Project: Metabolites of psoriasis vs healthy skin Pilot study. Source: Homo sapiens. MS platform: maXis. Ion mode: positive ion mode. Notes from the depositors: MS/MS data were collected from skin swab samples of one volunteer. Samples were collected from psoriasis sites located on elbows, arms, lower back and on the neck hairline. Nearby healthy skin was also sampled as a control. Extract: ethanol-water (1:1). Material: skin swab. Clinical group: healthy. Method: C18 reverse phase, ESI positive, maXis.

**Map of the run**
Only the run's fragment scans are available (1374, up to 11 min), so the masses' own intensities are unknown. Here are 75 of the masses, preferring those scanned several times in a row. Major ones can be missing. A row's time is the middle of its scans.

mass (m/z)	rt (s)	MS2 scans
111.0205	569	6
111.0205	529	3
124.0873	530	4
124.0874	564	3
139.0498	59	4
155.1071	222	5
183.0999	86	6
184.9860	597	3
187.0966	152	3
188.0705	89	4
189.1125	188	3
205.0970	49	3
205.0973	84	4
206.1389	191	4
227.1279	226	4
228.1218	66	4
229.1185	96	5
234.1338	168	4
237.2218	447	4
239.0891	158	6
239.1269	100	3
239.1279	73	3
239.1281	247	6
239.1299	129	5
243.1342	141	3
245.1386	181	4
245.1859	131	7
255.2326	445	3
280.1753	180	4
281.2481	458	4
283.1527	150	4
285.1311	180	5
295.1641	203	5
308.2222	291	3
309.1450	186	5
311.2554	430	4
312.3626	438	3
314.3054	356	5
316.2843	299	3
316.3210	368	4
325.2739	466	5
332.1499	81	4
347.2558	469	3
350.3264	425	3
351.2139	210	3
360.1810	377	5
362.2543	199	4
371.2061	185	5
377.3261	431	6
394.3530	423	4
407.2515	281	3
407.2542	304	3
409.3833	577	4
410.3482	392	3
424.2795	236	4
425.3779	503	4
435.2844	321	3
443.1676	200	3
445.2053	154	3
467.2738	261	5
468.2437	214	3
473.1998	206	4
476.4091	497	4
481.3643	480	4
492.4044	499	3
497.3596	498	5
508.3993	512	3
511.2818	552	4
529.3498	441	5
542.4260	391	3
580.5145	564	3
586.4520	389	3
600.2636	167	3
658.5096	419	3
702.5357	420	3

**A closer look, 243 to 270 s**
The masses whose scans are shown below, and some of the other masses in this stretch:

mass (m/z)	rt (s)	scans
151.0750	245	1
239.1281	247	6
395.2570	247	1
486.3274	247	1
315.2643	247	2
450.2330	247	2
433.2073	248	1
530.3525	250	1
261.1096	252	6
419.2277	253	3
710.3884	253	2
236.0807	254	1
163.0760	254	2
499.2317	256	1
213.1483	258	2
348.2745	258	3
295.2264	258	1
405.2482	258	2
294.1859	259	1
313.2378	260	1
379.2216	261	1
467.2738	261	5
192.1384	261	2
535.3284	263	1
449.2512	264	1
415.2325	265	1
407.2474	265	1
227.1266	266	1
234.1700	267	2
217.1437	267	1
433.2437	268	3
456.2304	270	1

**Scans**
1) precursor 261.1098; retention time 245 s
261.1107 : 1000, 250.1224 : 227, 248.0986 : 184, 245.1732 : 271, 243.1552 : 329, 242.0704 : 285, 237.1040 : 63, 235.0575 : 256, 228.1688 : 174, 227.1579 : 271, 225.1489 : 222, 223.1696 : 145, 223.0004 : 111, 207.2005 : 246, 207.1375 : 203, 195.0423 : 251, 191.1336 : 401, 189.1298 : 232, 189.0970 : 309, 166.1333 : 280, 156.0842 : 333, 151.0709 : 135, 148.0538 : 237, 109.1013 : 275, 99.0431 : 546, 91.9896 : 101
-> Tentative composition C13H18NaO4+. This scan alone may not settle the call. Much of the strong signal is not assigned to this ion.

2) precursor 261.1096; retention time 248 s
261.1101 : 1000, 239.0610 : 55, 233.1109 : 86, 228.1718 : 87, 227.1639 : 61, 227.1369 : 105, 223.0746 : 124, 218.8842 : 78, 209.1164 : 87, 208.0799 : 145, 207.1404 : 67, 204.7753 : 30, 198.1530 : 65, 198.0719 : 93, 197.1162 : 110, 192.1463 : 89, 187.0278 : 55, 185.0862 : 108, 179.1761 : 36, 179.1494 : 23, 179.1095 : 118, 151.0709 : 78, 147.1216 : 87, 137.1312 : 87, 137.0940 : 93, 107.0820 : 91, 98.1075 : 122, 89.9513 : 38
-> Tentative composition C13H18NaO4+. This scan alone may not settle the call.

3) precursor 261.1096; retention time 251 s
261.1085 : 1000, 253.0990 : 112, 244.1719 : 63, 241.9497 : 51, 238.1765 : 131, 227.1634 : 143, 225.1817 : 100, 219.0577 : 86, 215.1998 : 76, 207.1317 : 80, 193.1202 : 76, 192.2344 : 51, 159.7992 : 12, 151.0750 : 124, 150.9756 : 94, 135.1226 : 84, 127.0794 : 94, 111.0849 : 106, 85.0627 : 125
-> Tentative composition C13H18NaO4+. This scan alone may not settle the call.

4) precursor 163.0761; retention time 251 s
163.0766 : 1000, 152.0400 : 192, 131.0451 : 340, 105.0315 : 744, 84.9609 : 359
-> Tentative composition C10H11O2+. This scan alone may not settle the call.

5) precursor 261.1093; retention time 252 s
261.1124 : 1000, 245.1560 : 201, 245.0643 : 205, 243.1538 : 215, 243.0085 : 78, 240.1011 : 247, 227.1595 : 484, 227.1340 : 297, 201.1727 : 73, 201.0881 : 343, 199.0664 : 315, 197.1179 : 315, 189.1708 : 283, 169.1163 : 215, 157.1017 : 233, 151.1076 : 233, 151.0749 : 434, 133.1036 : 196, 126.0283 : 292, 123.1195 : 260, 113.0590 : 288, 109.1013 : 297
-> Neutral losses: C2H4O2 to 201.0881. Low-mass fragments fit 151.1076 C5H15N2O3+, 109.1013 C8H13+. Formula: undetermined. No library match.

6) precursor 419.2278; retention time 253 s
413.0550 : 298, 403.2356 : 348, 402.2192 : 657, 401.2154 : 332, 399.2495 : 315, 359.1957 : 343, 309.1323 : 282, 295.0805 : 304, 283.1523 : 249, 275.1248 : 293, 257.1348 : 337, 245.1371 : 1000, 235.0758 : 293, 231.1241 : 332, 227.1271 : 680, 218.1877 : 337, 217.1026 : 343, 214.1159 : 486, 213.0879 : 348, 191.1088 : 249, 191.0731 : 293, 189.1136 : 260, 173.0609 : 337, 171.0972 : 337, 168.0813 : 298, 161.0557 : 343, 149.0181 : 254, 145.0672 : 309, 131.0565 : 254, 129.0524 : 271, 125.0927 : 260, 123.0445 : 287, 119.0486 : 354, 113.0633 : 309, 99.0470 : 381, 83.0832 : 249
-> Tentative composition C20H35O9+. This scan alone may not settle the call. Much of the strong signal is not assigned to this ion.

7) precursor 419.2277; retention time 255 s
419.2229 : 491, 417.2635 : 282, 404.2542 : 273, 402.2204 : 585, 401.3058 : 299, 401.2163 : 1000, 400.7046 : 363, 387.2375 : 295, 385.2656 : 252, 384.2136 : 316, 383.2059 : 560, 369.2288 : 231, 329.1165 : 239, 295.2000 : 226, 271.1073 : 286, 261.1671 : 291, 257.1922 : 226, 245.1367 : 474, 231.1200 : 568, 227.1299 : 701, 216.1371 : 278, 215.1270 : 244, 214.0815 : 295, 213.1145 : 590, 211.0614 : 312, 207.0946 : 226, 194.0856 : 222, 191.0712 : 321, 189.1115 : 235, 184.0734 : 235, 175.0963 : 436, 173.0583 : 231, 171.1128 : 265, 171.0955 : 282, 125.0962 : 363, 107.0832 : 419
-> Tentative composition C20H35O9+. This scan alone may not settle the call.

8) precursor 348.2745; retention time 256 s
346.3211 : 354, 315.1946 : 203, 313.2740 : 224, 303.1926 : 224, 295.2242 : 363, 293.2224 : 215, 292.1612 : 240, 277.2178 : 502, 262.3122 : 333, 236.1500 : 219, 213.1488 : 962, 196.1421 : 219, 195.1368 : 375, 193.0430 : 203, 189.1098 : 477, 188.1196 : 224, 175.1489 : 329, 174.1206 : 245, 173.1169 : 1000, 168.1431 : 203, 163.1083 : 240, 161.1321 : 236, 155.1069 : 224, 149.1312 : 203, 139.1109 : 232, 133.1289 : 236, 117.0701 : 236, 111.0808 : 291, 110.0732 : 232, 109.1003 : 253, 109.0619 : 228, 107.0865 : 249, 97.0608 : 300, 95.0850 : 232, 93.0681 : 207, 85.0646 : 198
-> Tentative composition C18H38NO5+.

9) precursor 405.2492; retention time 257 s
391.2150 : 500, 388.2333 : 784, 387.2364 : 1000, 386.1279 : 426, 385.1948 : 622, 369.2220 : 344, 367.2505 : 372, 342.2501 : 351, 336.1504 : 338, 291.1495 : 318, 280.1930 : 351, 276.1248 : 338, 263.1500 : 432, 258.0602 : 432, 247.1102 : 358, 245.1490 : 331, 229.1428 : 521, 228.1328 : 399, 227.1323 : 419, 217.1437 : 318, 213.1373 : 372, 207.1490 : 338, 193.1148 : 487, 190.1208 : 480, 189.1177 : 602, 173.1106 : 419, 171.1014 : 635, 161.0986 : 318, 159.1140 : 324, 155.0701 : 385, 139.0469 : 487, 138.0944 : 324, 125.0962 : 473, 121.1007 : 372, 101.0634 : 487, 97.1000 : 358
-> Tentative composition C20H37O8+. Much of the strong signal is not assigned to this ion.

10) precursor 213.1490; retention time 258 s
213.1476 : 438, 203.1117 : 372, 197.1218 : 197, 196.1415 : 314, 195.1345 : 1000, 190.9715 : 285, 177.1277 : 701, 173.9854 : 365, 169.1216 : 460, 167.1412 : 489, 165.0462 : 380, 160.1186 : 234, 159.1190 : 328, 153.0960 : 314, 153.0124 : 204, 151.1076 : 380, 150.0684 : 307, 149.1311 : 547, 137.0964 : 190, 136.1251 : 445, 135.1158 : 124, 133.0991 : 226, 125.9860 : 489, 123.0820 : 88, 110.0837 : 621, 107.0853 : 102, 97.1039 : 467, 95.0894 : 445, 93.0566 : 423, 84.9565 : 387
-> The ion is C12H21O3+. Much of the strong signal is not assigned to this ion.

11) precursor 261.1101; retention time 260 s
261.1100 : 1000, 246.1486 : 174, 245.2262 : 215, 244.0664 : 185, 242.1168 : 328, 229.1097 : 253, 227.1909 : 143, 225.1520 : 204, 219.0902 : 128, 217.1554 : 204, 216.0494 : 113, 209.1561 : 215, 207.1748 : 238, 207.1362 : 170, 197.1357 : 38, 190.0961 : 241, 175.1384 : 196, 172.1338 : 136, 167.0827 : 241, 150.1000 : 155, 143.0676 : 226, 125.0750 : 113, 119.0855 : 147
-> Tentative composition C13H18NaO4+. This scan alone may not settle the call. Much of the strong signal is not assigned to this ion.

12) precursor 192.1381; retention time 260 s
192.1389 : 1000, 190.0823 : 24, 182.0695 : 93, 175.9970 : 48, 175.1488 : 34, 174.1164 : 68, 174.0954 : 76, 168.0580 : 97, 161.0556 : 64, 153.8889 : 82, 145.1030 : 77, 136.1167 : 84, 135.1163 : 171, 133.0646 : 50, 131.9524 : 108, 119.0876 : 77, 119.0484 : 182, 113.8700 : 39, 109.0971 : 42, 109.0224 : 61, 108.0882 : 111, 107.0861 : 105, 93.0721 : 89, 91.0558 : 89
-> The ion is C12H18NO+.

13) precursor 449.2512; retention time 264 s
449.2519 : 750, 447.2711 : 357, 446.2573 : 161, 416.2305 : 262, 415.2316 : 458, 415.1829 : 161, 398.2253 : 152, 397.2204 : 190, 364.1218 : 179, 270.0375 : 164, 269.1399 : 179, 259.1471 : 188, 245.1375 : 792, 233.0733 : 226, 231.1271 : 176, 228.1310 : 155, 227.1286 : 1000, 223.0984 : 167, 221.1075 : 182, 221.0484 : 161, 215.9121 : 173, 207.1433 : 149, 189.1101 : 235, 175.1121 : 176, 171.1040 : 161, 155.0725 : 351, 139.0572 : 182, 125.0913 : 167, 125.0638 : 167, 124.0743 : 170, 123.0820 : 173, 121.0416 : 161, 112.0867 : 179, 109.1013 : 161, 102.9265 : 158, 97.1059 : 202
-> Low-mass fragments fit 112.0867 C5H10N3+, 109.1013 C8H13+. Formula: undetermined. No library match.

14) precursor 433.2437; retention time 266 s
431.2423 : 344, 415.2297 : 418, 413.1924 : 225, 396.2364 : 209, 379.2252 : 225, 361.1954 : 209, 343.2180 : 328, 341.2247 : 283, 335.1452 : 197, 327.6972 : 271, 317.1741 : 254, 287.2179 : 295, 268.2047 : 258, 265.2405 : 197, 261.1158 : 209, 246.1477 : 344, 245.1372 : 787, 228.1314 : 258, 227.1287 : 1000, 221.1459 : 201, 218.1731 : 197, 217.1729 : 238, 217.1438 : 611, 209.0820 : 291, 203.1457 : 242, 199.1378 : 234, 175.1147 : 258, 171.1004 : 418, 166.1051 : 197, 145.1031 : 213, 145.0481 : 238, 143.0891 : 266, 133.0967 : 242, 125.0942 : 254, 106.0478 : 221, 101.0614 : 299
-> Tentative composition C21H37O9+.

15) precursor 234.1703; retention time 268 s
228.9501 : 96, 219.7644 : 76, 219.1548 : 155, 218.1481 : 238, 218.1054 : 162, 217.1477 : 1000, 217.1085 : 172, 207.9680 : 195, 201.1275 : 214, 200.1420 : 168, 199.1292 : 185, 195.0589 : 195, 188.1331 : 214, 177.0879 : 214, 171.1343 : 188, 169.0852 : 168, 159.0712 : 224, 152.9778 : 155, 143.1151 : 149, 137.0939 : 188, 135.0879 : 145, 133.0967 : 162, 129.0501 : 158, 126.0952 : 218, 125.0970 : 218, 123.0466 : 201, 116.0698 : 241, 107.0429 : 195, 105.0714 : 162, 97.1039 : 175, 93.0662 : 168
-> Tentative composition C11H24NO4+. Much of the strong signal is not assigned to this ion.

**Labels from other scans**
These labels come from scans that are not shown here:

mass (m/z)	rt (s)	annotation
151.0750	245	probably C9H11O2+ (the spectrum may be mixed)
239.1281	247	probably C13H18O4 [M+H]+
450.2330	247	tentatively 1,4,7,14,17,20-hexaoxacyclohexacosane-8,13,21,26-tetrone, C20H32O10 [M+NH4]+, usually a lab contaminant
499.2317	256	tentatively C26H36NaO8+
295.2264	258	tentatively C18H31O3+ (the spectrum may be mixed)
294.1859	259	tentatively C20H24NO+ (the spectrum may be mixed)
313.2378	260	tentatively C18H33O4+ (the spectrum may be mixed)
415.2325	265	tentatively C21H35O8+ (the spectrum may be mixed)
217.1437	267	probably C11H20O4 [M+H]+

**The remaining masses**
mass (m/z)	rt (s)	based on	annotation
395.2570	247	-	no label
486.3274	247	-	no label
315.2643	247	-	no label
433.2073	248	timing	probably [M+H]+ of the molecule that gives 450.2330 (C20H32O10), usually a lab contaminant
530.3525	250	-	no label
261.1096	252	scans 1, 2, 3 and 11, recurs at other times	tentatively C13H18NaO4+ (the spectrum may be mixed) (perhaps background, or a peak's tail)
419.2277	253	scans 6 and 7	tentatively C20H35O9+ (the spectrum may be mixed)
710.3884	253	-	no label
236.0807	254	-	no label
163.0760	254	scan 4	tentatively C10H11O2+
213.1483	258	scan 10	probably C12H21O3+ (the spectrum may be mixed)
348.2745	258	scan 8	tentatively C18H38NO5+
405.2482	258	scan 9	tentatively C20H37O8+ (the spectrum may be mixed)
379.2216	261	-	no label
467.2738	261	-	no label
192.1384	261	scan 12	probably C12H18NO+
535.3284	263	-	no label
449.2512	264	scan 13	no label
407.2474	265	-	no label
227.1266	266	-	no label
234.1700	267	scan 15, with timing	probably [M+NH4]+ of the molecule that gives 217.1437 (C11H20O4)
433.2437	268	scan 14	tentatively C21H37O9+
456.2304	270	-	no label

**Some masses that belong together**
- At 247 s, 2 masses probably come from one molecule, tentatively 1,4,7,14,17,20-hexaoxacyclohexacosane-8,13,21,26-tetrone (C20H32O10), usually a lab contaminant: 450.2330 [M+NH4]+ and 433.2073 [M+H]+.
- At 267 s, 2 masses probably come from one molecule, C11H20O4: 217.1437 [M+H]+ and 234.1700 [M+NH4]+.